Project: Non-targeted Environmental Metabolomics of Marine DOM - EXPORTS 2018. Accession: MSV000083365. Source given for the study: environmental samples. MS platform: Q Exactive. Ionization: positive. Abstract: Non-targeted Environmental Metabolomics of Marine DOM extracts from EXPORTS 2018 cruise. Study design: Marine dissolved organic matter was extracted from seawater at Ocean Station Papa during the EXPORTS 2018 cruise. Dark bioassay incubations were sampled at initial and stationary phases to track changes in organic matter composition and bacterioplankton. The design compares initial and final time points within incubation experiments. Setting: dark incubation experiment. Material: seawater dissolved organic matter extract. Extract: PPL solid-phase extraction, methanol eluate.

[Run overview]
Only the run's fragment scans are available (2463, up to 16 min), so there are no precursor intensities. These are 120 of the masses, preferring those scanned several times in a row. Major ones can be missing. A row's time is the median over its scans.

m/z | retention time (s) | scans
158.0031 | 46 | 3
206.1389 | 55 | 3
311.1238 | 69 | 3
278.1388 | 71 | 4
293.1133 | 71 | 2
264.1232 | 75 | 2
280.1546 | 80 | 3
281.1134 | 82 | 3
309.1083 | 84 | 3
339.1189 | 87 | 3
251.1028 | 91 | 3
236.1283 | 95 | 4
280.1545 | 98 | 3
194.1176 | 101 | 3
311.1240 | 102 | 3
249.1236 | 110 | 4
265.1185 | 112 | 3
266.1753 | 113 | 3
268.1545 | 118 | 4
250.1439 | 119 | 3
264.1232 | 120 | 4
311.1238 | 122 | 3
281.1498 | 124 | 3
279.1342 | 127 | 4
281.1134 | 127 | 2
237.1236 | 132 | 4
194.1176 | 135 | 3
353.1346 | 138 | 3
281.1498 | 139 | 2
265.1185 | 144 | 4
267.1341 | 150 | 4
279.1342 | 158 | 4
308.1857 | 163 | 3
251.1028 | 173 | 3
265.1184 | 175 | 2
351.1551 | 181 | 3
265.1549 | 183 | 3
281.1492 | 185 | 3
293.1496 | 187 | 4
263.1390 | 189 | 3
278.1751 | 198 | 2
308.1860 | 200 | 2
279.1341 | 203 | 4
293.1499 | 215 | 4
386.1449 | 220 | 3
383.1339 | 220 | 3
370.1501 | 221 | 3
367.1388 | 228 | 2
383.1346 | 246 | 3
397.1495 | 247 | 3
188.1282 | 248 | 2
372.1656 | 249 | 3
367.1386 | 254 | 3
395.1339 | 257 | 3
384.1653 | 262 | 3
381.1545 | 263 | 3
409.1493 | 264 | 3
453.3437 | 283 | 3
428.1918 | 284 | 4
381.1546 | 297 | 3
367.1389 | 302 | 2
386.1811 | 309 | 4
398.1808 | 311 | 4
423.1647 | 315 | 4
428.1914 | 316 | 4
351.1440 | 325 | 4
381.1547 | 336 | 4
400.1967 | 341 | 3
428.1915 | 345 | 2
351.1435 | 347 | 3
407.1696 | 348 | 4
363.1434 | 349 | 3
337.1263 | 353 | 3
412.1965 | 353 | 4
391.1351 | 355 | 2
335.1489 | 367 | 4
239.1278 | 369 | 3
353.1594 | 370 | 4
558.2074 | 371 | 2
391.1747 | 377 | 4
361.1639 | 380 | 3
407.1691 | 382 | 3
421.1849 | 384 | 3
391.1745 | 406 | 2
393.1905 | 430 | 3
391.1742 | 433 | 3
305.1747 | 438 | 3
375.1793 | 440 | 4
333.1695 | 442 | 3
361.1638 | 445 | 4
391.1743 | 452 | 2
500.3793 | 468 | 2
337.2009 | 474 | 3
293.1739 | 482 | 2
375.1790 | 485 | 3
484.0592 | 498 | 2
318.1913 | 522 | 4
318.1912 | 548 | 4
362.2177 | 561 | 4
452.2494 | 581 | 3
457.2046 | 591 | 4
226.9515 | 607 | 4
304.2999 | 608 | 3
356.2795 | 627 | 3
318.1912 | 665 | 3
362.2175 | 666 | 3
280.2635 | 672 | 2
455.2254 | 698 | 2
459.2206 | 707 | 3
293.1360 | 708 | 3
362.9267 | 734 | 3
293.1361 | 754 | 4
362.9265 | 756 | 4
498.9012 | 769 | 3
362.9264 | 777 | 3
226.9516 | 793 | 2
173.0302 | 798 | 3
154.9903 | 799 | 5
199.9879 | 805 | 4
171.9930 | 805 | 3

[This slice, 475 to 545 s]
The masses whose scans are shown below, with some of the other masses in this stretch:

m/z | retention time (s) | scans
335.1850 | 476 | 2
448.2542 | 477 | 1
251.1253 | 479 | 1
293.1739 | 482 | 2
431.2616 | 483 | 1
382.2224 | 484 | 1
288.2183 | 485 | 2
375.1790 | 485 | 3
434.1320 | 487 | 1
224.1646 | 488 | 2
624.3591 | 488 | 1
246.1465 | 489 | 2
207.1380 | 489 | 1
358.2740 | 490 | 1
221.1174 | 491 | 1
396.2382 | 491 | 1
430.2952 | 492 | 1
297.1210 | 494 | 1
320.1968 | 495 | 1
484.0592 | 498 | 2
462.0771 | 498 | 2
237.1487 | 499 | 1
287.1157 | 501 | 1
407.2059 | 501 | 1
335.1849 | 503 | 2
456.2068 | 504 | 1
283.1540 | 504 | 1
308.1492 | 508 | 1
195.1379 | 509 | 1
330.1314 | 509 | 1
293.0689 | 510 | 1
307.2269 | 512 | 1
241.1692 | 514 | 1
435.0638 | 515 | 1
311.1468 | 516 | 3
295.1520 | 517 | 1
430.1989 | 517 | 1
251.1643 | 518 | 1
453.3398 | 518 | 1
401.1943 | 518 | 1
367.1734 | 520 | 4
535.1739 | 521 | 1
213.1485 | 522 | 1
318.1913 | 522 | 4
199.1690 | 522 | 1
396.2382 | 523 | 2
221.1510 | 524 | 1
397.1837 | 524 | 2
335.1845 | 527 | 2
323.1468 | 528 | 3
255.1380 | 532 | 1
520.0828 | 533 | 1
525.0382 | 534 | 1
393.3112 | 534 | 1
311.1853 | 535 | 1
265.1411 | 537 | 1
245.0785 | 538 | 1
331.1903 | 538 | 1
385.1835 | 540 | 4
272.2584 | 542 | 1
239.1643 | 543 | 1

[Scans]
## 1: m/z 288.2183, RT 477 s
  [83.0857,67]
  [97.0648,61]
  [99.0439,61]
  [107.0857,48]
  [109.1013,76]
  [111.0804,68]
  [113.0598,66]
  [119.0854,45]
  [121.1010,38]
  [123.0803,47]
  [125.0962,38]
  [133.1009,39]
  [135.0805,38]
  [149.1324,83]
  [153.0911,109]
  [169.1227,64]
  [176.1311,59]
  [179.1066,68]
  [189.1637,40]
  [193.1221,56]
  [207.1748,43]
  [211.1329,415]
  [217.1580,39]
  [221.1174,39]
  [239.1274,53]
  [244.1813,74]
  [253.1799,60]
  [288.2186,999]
C15H30NO4+; most likely C15H26O4 as [M+NH4]+. No structure assigned. This scan alone may not settle the call.
Fragment ions:
m/z 288.2186 precursor
m/z 253.1799 C15H25O3+ loss of H2O + NH3
m/z 217.1580 C15H21O+
m/z 211.1329 C12H19O3+
m/z 207.1748 C14H23O+
m/z 193.1221 C12H17O2+
m/z 189.1637 C14H21+
m/z 169.1227 C10H17O2+
m/z 153.0911 C9H13O2+
m/z 149.1324 C11H17+
m/z 135.0805 C9H11O+
m/z 133.1009 C10H13+
m/z 125.0962 C8H13O+
m/z 121.1010 C9H13+
m/z 119.0854 C9H11+
m/z 113.0598 C6H9O2+
m/z 111.0804 C7H11O+
m/z 109.1013 C8H13+
m/z 107.0857 C8H11+
m/z 99.0439 C5H7O2+
m/z 97.0648 C6H9O+
m/z 83.0857 C6H11+

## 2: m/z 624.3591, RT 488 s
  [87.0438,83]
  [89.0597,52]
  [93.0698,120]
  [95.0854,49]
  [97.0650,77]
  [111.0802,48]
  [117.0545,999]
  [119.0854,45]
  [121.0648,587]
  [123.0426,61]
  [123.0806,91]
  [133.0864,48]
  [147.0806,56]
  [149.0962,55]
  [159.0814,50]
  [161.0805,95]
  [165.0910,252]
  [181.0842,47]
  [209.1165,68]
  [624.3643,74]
C29H54NO13+; most likely C29H50O13 as [M+NH4]+. No structure assigned.
Fragment ions:
m/z 624.3643 precursor
m/z 209.1165 C12H17O3+
m/z 165.0910 C10H13O2+
m/z 161.0805 C7H13O4+
m/z 159.0814 C11H11O+
m/z 149.0962 C10H13O+
m/z 147.0806 C10H11O+
m/z 133.0864 C6H13O3+
m/z 121.0648 C8H9O+
m/z 119.0854 C9H11+
m/z 117.0545 C5H9O3+
m/z 111.0802 C7H11O+
m/z 97.0650 C6H9O+
m/z 95.0854 C7H11+
m/z 93.0698 C7H9+
m/z 89.0597 C4H9O2+
m/z 87.0438 C4H7O2+
Candidates for C29H50O13 [M+NH4]+, with the chance of each:
0.47 COC(=O)COCCOCCOCCOCCOCCOCCOCCOCCOCCOCCOc1ccccc1
0.12 O=C(O)CCOCCOCCOCCOCCOCCOCCOCCOCCOCCOCCOc1ccccc1
0.41 none of these

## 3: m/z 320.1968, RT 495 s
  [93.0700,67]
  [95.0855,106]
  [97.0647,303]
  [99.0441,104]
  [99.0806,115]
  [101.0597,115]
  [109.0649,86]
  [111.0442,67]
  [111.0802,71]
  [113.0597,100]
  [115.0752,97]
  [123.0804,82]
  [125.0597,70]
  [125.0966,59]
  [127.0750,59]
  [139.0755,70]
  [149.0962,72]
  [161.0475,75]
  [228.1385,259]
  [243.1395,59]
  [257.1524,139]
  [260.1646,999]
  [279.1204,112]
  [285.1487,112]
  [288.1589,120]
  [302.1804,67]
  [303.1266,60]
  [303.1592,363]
Small ions: 149.0962 C10H13O+, 125.0966 C8H13O+, 125.0597 C7H9O2+, 115.0752 C6H11O2+, 113.0597 C6H9O2+, 111.0802 C7H11O+, 111.0442 C6H7O2+, 109.0649 C7H9O+, 101.0597 C5H9O2+, 99.0806 C6H11O+, 99.0441 C5H7O2+, 97.0647 C6H9O+, 95.0855 C7H11+, 93.0700 C7H9+.

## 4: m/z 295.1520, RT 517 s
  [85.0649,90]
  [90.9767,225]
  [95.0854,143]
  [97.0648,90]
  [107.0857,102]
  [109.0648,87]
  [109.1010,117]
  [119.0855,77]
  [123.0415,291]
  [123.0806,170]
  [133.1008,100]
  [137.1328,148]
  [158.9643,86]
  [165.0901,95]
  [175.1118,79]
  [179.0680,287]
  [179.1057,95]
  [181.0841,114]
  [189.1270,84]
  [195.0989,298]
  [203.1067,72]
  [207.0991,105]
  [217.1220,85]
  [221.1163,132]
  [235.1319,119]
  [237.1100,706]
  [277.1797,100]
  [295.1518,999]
Ion formula probably C14H24NaO5+. This scan alone may not settle the call.
Fragment ions:
m/z 295.1518 precursor
m/z 237.1100 C11H18NaO4+ loss of C3H6O
m/z 217.1220 C14H17O2+
m/z 207.0991 C10H16NaO3+ loss of C4H8O2
m/z 203.1067 C13H15O2+
m/z 195.0989 C9H16NaO3+
m/z 189.1270 C13H17O+
m/z 181.0841 C8H14NaO3+
m/z 179.0680 C8H12NaO3+
m/z 175.1118 C12H15O+
m/z 137.1328 C10H17+
m/z 133.1008 C10H13+
m/z 123.0415 C5H8NaO2+
m/z 119.0855 C9H11+
m/z 109.1010 C8H13+
m/z 109.0648 C7H9O+
m/z 107.0857 C8H11+
m/z 97.0648 C6H9O+
m/z 95.0854 C7H11+
m/z 85.0649 C5H9O+

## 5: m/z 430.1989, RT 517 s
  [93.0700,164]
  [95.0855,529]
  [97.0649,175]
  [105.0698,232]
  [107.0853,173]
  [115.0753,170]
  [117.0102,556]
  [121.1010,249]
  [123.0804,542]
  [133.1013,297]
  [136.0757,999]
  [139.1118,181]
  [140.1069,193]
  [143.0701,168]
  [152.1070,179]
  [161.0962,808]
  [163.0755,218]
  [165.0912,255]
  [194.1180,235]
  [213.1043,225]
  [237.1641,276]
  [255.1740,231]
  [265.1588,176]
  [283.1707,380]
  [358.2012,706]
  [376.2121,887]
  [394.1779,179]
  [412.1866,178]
Mass differences fit 2 H2O to 394.1779. Small ions: 152.1070 C9H14NO+, 143.0701 C7H11O3+, 140.1069 C8H14NO+, 139.1118 C9H15O+, 136.0757 C8H10NO+, 133.1013 C10H13+, 121.1010 C9H13+, 115.0753 C6H11O2+, 107.0853 C8H11+, 105.0698 C8H9+, 97.0649 C6H9O+, 95.0855 C7H11+, 93.0700 C7H9+. Often a marker: 136.0757 (tyrosine immonium); isomers are possible.

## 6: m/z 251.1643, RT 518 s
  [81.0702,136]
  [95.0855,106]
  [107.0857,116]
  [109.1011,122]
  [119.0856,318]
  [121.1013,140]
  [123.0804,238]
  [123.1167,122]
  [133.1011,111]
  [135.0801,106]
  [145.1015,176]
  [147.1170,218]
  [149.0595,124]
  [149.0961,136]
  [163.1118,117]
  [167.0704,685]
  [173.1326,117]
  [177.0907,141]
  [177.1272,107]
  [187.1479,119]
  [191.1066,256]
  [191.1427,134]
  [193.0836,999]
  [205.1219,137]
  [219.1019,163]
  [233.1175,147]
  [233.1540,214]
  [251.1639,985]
C15H23O3+; most likely C15H22O3 as [M+H]+. No structure assigned.
Fragment ions:
m/z 251.1639 precursor
m/z 233.1540 C15H21O2+ loss of H2O
m/z 205.1219 C13H17O2+ loss of C2H6O
m/z 191.1427 C13H19O+ loss of C2H4O2
m/z 191.1066 C12H15O2+ loss of C3H8O
m/z 187.1479 C14H19+ loss of CH2O2 + H2O
m/z 177.1272 C12H17O+ loss of C3H6O2
m/z 177.0907 C11H13O2+ loss of C4H10O
m/z 173.1326 C13H17+ loss of C2H6O3
m/z 167.0704 C9H11O3+ loss of C6H12
m/z 163.1118 C11H15O+ loss of C4H8O2
m/z 149.0961 C10H13O+
m/z 149.0595 C9H9O2+
m/z 147.1170 C11H15+
m/z 145.1015 C11H13+
m/z 135.0801 C9H11O+
m/z 133.1011 C10H13+
m/z 123.1167 C9H15+
m/z 121.1013 C9H13+
m/z 119.0856 C9H11+
m/z 109.1011 C8H13+
m/z 107.0857 C8H11+
m/z 95.0855 C7H11+
m/z 81.0702 C6H9+

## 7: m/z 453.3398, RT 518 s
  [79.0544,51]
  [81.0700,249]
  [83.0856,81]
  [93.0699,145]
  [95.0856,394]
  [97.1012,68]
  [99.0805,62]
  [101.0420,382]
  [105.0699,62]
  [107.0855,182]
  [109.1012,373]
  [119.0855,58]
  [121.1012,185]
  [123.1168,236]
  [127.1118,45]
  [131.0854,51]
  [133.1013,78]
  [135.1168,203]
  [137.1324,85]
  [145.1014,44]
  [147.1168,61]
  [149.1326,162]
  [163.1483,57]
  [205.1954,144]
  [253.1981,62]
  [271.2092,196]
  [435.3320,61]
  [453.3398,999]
Tentative formulas, best first: C27H49O3S+ 0.75. If C27H49O3S+: peaks explained: 271.2092 C16H31OS+, 253.1981 C16H29S+, 205.1954 C15H25+, 163.1483 C12H19+, 149.1326 C11H17+, 147.1168 C11H15+, 145.1014 C11H13+, 137.1324 C10H17+, 135.1168 C10H15+, 133.1013 C10H13+, 131.0854 C10H11+, 127.1118 C8H15O+, 123.1168 C9H15+, 121.1012 C9H13+, 119.0855 C9H11+, 109.1012 C8H13+, 107.0855 C8H11+, 105.0699 C8H9+, 101.0420 C5H9S+, 99.0805 C6H11O+, 97.1012 C7H13+, 95.0856 C7H11+, 93.0699 C7H9+, 83.0856 C6H11+, 81.0700 C6H9+, 79.0544 C6H7+.

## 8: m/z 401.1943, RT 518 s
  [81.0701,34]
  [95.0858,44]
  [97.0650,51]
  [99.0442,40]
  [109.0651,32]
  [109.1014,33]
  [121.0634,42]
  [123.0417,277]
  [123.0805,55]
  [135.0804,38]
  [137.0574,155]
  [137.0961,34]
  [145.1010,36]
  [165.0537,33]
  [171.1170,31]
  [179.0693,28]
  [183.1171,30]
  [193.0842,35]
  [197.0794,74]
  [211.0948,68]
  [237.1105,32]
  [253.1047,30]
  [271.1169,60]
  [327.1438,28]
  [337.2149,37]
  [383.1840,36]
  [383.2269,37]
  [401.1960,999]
C21H30NaO6+; most likely C21H30O6 as [M+Na]+. No structure assigned.
Fragment ions:
m/z 401.1960 precursor
m/z 383.1840 C21H28NaO5+ loss of H2O
m/z 271.1169 C13H19O6+
m/z 253.1047 C11H18NaO5+
m/z 237.1105 C11H18NaO4+
m/z 211.0948 C9H16NaO4+
m/z 197.0794 C8H14NaO4+
m/z 193.0842 C9H14NaO3+
m/z 183.1171 C14H15+
m/z 171.1170 C13H15+
m/z 165.0537 C9H9O3+
m/z 145.1010 C11H13+
m/z 137.0961 C9H13O+
m/z 137.0574 C6H10NaO2+
m/z 135.0804 C9H11O+
m/z 123.0417 C5H8NaO2+
m/z 121.0634 C6H10NaO+
m/z 109.1014 C8H13+
m/z 109.0651 C7H9O+
m/z 99.0442 C5H7O2+
m/z 97.0650 C6H9O+
m/z 95.0858 C7H11+
m/z 81.0701 C6H9+

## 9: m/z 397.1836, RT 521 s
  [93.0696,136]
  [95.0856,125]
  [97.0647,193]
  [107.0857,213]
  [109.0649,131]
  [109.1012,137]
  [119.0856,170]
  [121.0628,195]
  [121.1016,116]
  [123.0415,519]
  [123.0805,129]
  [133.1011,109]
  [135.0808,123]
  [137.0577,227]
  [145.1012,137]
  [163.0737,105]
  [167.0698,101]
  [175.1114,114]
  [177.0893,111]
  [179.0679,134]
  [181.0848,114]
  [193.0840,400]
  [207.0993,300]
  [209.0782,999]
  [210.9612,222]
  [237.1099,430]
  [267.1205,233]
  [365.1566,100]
C18H30NaO8+; most likely C18H30O8 as [M+Na]+. No structure assigned.
Fragment ions:
m/z 365.1566 C17H26NaO7+ loss of CH4O
m/z 267.1205 C12H20NaO5+
m/z 237.1099 C11H18NaO4+
m/z 209.0782 C9H14NaO4+
m/z 207.0993 C10H16NaO3+
m/z 193.0840 C9H14NaO3+
m/z 179.0679 C8H12NaO3+
m/z 177.0893 C9H14NaO2+
m/z 175.1114 C12H15O+
m/z 167.0698 C9H11O3+
m/z 163.0737 C8H12NaO2+
m/z 145.1012 C11H13+
m/z 137.0577 C6H10NaO2+
m/z 135.0808 C9H11O+
m/z 133.1011 C10H13+
m/z 123.0415 C5H8NaO2+
m/z 121.1016 C9H13+
m/z 121.0628 C6H10NaO+
m/z 119.0856 C9H11+
m/z 109.1012 C8H13+
m/z 109.0649 C7H9O+
m/z 107.0857 C8H11+
m/z 97.0647 C6H9O+
m/z 95.0856 C7H11+
m/z 93.0696 C7H9+

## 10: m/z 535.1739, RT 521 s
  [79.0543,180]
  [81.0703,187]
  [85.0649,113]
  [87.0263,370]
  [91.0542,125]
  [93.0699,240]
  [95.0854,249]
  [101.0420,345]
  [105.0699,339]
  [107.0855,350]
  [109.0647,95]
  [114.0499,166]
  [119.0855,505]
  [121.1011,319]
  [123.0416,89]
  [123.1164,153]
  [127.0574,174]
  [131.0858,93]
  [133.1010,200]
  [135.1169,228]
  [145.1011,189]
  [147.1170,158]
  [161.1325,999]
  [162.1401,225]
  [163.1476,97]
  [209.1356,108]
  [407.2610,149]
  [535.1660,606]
Tentative formulas, best first: C25H31N2O9S+ 0.09. Small ions: 161.1325 C12H17+, 147.1170 C11H15+, 145.1011 C11H13+, 135.1169 C10H15+, 133.1010 C10H13+, 131.0858 C10H11+, 123.1164 C9H15+, 121.1011 C9H13+, 119.0855 C9H11+, 109.0647 C7H9O+, 107.0855 C8H11+, 105.0699 C8H9+, 95.0854 C7H11+, 93.0699 C7H9+, 91.0542 C7H7+, 85.0649 C5H9O+, 81.0703 C6H9+, 79.0543 C6H7+.

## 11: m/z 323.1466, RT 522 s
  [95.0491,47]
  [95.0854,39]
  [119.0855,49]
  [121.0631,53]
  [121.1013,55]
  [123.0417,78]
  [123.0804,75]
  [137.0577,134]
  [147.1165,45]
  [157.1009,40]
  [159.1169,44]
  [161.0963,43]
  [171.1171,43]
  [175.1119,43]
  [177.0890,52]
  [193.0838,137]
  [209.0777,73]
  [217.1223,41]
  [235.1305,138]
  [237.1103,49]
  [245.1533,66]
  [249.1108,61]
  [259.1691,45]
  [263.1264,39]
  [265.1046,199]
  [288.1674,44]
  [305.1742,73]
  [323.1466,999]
Ion formula probably C15H24NaO6+.
Fragment ions:
m/z 323.1466 precursor
m/z 265.1046 C12H18NaO5+ loss of C3H6O
m/z 263.1264 C13H20NaO4+ loss of C2H4O2
m/z 249.1108 C12H18NaO4+ loss of C3H6O2
m/z 237.1103 C11H18NaO4+ loss of C4H6O2
m/z 235.1305 C12H20NaO3+ loss of C3H4O3
m/z 217.1223 C14H17O2+
m/z 209.0777 C9H14NaO4+
m/z 193.0838 C9H14NaO3+
m/z 177.0890 C9H14NaO2+
m/z 175.1119 C12H15O+
m/z 171.1171 C13H15+
m/z 161.0963 C11H13O+
m/z 159.1169 C12H15+
m/z 157.1009 C12H13+
m/z 147.1165 C11H15+
m/z 137.0577 C6H10NaO2+
m/z 123.0417 C5H8NaO2+
m/z 121.1013 C9H13+
m/z 121.0631 C6H10NaO+
m/z 119.0855 C9H11+
m/z 95.0854 C7H11+
m/z 95.0491 C6H7O+

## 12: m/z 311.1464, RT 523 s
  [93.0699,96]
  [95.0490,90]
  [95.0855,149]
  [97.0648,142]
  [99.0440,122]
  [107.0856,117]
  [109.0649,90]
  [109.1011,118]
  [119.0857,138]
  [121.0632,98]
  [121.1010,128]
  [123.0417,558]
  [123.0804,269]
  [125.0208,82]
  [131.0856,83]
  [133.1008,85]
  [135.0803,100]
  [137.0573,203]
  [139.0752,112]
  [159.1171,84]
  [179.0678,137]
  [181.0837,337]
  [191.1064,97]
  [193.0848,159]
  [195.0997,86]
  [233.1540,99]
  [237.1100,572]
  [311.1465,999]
Ion formula probably C14H24NaO6+.
Fragment ions:
m/z 311.1465 precursor
m/z 237.1100 C11H18NaO4+ loss of C3H6O2
m/z 195.0997 C9H16NaO3+
m/z 191.1064 C12H15O2+
m/z 181.0837 C8H14NaO3+
m/z 179.0678 C8H12NaO3+
m/z 159.1171 C12H15+
m/z 139.0752 C8H11O2+
m/z 137.0573 C6H10NaO2+
m/z 135.0803 C9H11O+
m/z 133.1008 C10H13+
m/z 131.0856 C10H11+
m/z 125.0208 C4H6NaO3+
m/z 123.0417 C5H8NaO2+
m/z 121.1010 C9H13+
m/z 121.0632 C6H10NaO+
m/z 119.0857 C9H11+
m/z 109.1011 C8H13+
m/z 109.0649 C7H9O+
m/z 107.0856 C8H11+
m/z 99.0440 C5H7O2+
m/z 97.0648 C6H9O+
m/z 95.0855 C7H11+
m/z 95.0490 C6H7O+
m/z 93.0699 C7H9+

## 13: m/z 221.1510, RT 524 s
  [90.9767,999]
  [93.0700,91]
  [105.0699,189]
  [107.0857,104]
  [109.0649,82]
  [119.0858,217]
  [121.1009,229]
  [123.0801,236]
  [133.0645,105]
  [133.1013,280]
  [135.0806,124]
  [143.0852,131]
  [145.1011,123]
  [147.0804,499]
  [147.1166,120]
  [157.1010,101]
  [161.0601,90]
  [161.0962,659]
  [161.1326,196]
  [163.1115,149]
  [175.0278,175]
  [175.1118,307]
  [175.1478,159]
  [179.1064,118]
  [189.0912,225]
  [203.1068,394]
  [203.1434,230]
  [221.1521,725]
C12H22NaO2+; most likely C12H22O2 as [M+Na]+. No structure assigned.

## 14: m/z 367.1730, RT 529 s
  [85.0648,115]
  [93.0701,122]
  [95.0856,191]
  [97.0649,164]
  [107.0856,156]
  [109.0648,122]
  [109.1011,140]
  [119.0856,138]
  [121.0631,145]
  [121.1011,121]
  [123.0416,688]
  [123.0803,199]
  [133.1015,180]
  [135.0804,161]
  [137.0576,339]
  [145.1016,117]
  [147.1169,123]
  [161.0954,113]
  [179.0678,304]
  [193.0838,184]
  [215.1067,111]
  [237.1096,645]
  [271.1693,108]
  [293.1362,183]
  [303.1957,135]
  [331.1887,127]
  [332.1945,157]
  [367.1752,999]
Tentative formulas, best first: C17H28NaO7+ 0.19. Small ions: 147.1169 C11H15+, 145.1016 C11H13+, 135.0804 C9H11O+, 133.1015 C10H13+, 121.1011 C9H13+, 119.0856 C9H11+, 109.1011 C8H13+, 109.0648 C7H9O+, 107.0856 C8H11+, 97.0649 C6H9O+, 95.0856 C7H11+, 93.0701 C7H9+, 85.0648 C5H9O+.

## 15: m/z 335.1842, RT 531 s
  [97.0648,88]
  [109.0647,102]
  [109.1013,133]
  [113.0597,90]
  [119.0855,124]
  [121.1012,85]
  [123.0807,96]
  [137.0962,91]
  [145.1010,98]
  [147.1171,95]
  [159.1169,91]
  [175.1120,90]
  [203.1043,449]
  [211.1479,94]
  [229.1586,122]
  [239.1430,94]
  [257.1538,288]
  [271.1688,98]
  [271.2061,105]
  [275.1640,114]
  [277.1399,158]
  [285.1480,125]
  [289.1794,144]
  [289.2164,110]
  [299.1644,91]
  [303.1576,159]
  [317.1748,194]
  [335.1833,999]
Mass differences fit H2O to 317.1748, CH4O to 303.1576, CH2O2 to 289.1794, C2H4O2 to 275.1640. Small ions: 159.1169 C12H15+, 147.1171 C11H15+, 145.1010 C11H13+, 137.0962 C9H13O+, 121.1012 C9H13+, 119.0855 C9H11+, 113.0597 C6H9O2+, 109.1013 C8H13+, 109.0647 C7H9O+, 97.0648 C6H9O+.

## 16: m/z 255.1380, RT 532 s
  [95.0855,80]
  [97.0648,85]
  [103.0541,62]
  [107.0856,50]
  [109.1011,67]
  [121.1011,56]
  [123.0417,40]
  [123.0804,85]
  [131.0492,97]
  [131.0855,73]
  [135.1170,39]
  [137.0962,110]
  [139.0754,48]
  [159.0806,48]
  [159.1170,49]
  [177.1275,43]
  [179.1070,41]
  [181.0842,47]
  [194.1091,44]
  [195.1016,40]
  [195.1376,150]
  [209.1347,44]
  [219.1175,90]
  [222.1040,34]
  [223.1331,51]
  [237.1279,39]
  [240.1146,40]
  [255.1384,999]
Ion formula C17H19O2+; adduct and structure open.
Fragment ions:
m/z 255.1384 precursor
m/z 240.1146 C16H16O2+•
m/z 237.1279 C17H17O+ loss of H2O
m/z 222.1040 C16H14O+•
m/z 219.1175 C17H15+ loss of 2 H2O
m/z 194.1091 C15H14+•
m/z 179.1070 C11H15O2+ loss of C6H4
m/z 159.1170 C12H15+ loss of C5H4O2
m/z 159.0806 C11H11O+ loss of C6H8O
m/z 139.0754 C8H11O2+
m/z 137.0962 C9H13O+
m/z 135.1170 C10H15+
m/z 131.0855 C10H11+
m/z 131.0492 C9H7O+
m/z 121.1011 C9H13+
m/z 109.1011 C8H13+
m/z 107.0856 C8H11+
m/z 103.0541 C8H7+
m/z 97.0648 C6H9O+
m/z 95.0855 C7H11+

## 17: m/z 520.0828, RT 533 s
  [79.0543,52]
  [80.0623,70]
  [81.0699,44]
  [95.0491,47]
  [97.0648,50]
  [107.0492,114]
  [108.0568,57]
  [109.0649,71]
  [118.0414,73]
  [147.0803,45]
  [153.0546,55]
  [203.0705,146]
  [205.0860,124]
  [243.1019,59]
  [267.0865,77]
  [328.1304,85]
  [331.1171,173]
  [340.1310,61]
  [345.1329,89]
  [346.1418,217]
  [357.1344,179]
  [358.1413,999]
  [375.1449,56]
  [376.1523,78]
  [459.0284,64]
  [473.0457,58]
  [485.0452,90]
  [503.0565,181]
Mass differences fit NH3 to 503.0565. Small ions: 153.0546 C8H9O3+, 109.0649 C7H9O+, 107.0492 C7H7O+, 79.0543 C6H7+.

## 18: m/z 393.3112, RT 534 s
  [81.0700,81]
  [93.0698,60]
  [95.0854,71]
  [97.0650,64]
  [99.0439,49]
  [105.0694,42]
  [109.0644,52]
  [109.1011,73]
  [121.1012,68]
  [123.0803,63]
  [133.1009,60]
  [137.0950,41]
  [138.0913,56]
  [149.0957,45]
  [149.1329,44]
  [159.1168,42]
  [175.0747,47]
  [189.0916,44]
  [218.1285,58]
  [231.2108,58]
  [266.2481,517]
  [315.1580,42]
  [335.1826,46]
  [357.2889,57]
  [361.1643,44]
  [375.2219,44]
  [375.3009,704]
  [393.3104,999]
Ion formula C23H41N2O3+; adduct and structure open.
Fragment ions:
m/z 393.3104 precursor
m/z 375.3009 C23H39N2O2+ loss of H2O
m/z 357.2889 C23H37N2O+ loss of 2 H2O
m/z 266.2481 C17H32NO+
m/z 231.2108 C17H27+
m/z 189.0916 C12H13O2+
m/z 175.0747 C11H11O2+
m/z 159.1168 C12H15+
m/z 149.1329 C11H17+
m/z 149.0957 C10H13O+
m/z 138.0913 C8H12NO+
m/z 133.1009 C10H13+
m/z 121.1012 C9H13+
m/z 109.1011 C8H13+
m/z 109.0644 C7H9O+
m/z 105.0694 C8H9+
m/z 99.0439 C5H7O2+
m/z 97.0650 C6H9O+
m/z 95.0854 C7H11+
m/z 93.0698 C7H9+
m/z 81.0700 C6H9+

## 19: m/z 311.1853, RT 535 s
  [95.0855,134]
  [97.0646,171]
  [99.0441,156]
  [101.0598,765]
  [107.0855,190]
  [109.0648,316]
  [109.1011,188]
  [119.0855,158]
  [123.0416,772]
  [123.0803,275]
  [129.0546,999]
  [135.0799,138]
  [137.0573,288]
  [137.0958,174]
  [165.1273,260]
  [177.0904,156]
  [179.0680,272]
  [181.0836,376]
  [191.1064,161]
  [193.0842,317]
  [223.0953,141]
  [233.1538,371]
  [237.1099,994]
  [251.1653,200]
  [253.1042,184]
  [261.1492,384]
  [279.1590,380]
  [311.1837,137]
Ion formula C17H27O5+; adduct and structure open. This scan alone may not settle the call.
Fragment ions:
m/z 311.1837 precursor
m/z 279.1590 C16H23O4+ loss of CH4O
m/z 261.1492 C16H21O3+
m/z 251.1653 C15H23O3+ loss of C2H4O2
m/z 233.1538 C15H21O2+ loss of C2H6O3
m/z 191.1064 C12H15O2+
m/z 177.0904 C11H13O2+
m/z 165.1273 C11H17O+
m/z 137.0958 C9H13O+
m/z 135.0799 C9H11O+
m/z 129.0546 C6H9O3+
m/z 119.0855 C9H11+
m/z 109.1011 C8H13+
m/z 109.0648 C7H9O+
m/z 107.0855 C8H11+
m/z 101.0598 C5H9O2+
m/z 99.0441 C5H7O2+
m/z 97.0646 C6H9O+
m/z 95.0855 C7H11+
Candidates for C17H26O5 [M+H]+, with the chance of each:
0.05 Portentol, CC1OC2(C(C)C(O)C1C)C(C)C1OC(=O)C2(C)C(=O)C1C
0.05 CCCC1C(=O)OC2OC3(C)CCC4C(C)CCC1C24OO3
0.04 CC(C)CC12CCC3C(C)CCC4CC(=O)OC(O1)C43OO2
0.03 CC1CCC2C(C)C(CC=O)OC3OC4(C)CCC1C32OO4
0.03 CC=C(C)C1CC=C(C)C(O)C(O)C(=O)CCC(C)C(=O)O1
0.80 none of these

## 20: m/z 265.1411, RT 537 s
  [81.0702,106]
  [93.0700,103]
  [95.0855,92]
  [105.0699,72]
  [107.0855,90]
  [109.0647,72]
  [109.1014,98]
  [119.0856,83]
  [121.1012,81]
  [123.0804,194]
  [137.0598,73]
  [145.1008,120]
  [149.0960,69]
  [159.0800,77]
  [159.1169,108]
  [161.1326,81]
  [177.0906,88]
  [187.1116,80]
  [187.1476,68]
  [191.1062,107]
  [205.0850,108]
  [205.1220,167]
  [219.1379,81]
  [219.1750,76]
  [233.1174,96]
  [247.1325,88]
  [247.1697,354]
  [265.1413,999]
Ion formula probably C13H22NaO4+.
Fragment ions:
m/z 265.1413 precursor
m/z 205.1220 C13H17O2+
m/z 191.1062 C12H15O2+
m/z 187.1116 C13H15O+
m/z 177.0906 C11H13O2+
m/z 161.1326 C12H17+
m/z 159.1169 C12H15+
m/z 159.0800 C11H11O+
m/z 149.0960 C10H13O+
m/z 145.1008 C11H13+
m/z 137.0598 C8H9O2+
m/z 121.1012 C9H13+
m/z 119.0856 C9H11+
m/z 109.1014 C8H13+
m/z 109.0647 C7H9O+
m/z 107.0855 C8H11+
m/z 105.0699 C8H9+
m/z 95.0855 C7H11+
m/z 93.0700 C7H9+
m/z 81.0702 C6H9+

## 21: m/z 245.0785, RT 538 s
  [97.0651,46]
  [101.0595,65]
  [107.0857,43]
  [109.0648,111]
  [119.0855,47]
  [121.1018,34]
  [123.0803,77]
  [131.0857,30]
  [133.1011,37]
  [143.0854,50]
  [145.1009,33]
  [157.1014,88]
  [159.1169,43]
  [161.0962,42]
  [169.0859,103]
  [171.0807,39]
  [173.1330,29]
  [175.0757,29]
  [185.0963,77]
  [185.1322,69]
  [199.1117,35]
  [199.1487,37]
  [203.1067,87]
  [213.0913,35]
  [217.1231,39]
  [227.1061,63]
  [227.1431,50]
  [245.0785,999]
C12H14NaO4+; most likely C12H14O4 as [M+Na]+. No structure assigned.
Fragment ions:
m/z 245.0785 precursor
m/z 175.0757 C11H11O2+ loss of CH3NaO2
m/z 171.0807 C12H11O+
m/z 169.0859 C9H13O3+ loss of C3HNaO
m/z 161.0962 C11H13O+ loss of CHNaO3
m/z 143.0854 C11H11+
m/z 133.1011 C10H13+
m/z 131.0857 C10H11+
m/z 121.1018 C9H13+
m/z 119.0855 C9H11+
m/z 109.0648 C7H9O+
m/z 107.0857 C8H11+
m/z 101.0595 C5H9O2+
m/z 97.0651 C6H9O+

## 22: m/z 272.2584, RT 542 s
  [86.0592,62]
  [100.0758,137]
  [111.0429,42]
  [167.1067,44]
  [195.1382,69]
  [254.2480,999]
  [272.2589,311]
Ion formula probably C16H34NO2+. This scan alone may not settle the call.
Fragment ions:
m/z 272.2589 precursor
m/z 254.2480 C16H32NO+ loss of H2O
m/z 100.0758 C5H10NO+
m/z 86.0592 C4H8NO+

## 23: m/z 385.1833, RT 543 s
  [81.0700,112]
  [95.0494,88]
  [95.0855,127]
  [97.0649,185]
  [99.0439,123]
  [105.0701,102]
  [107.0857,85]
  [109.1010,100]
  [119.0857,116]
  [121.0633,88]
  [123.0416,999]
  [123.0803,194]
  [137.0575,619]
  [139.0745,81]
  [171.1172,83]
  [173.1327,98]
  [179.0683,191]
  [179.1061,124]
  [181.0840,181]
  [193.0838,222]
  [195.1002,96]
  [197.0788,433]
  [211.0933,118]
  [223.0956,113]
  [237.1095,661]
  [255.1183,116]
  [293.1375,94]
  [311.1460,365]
Ion formula probably C17H30NaO8+.
Fragment ions:
m/z 311.1460 C14H24NaO6+ loss of C3H6O2
m/z 293.1375 C16H21O5+
m/z 237.1095 C11H18NaO4+
m/z 211.0933 C9H16NaO4+
m/z 197.0788 C8H14NaO4+
m/z 195.1002 C9H16NaO3+
m/z 193.0838 C9H14NaO3+
m/z 181.0840 C8H14NaO3+
m/z 179.1061 C11H15O2+
m/z 179.0683 C8H12NaO3+
m/z 173.1327 C13H17+
m/z 171.1172 C13H15+
m/z 139.0745 C8H11O2+
m/z 137.0575 C6H10NaO2+
m/z 123.0416 C5H8NaO2+
m/z 121.0633 C6H10NaO+
m/z 119.0857 C9H11+
m/z 109.1010 C8H13+
m/z 107.0857 C8H11+
m/z 105.0701 C8H9+
m/z 99.0439 C5H7O2+
m/z 97.0649 C6H9O+
m/z 95.0855 C7H11+
m/z 95.0494 C6H7O+
m/z 81.0700 C6H9+

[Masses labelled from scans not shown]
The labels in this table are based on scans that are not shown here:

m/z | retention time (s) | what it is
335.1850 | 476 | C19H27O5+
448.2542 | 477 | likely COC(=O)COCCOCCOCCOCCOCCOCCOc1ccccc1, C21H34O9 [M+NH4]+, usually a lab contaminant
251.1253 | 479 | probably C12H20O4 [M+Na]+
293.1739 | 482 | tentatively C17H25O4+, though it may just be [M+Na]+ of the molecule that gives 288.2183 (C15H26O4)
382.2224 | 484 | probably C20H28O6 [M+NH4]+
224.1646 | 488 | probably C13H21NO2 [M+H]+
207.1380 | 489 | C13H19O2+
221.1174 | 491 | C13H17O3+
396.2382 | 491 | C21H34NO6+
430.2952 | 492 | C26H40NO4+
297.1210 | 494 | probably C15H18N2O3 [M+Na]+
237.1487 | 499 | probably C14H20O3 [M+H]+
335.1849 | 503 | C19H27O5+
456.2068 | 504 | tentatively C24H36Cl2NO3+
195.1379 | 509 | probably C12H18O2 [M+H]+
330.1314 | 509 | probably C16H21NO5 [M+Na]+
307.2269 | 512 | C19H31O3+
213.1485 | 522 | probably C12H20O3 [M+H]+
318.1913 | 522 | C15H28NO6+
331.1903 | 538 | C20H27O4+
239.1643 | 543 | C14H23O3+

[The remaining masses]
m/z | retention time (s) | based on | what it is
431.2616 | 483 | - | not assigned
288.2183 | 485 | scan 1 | probably C15H26O4 [M+NH4]+
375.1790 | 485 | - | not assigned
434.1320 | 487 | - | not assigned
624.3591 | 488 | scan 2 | probably C29H50O13 [M+NH4]+
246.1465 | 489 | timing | probably [M+Na]+ of the molecule that gives 224.1646 (C13H21NO2)
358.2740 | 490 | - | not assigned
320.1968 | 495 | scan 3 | not assigned
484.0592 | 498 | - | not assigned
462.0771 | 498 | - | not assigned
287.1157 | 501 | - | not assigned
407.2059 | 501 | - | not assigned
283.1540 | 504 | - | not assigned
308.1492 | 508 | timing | probably [M+H]+ of the molecule that gives 330.1314 (C16H21NO5)
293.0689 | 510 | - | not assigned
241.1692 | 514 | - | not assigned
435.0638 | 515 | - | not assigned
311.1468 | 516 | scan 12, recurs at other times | tentatively C14H24NaO6+ (perhaps background, or a peak's tail)
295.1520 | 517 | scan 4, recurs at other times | tentatively C14H24NaO5+ (perhaps background, or a peak's tail)
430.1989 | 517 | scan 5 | not assigned
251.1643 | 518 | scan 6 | probably C15H22O3 [M+H]+
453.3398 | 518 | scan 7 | not assigned
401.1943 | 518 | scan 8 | probably C21H30O6 [M+Na]+
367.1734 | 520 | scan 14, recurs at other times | not assigned (perhaps background, or a peak's tail)
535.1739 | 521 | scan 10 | not assigned
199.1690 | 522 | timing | probably [M+H]+ of the molecule that gives 221.1510 (C12H22O2)
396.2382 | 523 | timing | probably [M+NH4]+ of the molecule that gives 401.1943 (C21H30O6)
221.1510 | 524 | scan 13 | probably C12H22O2 [M+Na]+
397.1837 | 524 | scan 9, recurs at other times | probably C18H30O8 [M+Na]+ (perhaps background, or a peak's tail)
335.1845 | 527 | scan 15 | not assigned
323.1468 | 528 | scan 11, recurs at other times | tentatively C15H24NaO6+ (perhaps background, or a peak's tail)
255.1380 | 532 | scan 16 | C17H19O2+
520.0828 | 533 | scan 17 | not assigned
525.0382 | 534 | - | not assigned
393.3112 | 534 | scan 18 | C23H41N2O3+
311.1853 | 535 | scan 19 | probably C17H27O5+
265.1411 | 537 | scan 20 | tentatively C13H22NaO4+
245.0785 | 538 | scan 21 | probably C12H14O4 [M+Na]+
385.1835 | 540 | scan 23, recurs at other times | tentatively C17H30NaO8+ (perhaps background, or a peak's tail)
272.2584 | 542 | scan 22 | tentatively C16H34NO2+

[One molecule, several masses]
- At 488 s, 2 masses probably come from one molecule, C13H21NO2: 224.1646 [M+H]+ and 246.1465 [M+Na]+.
- At 509 s, 2 masses probably come from one molecule, C16H21NO5: 330.1314 [M+Na]+ and 308.1492 [M+H]+.
- At 518 s, 2 masses probably come from one molecule, C21H30O6: 401.1943 [M+Na]+ and 396.2382 [M+NH4]+.
- At 524 s, 2 masses probably come from one molecule, C12H22O2: 221.1510 [M+Na]+ and 199.1690 [M+H]+.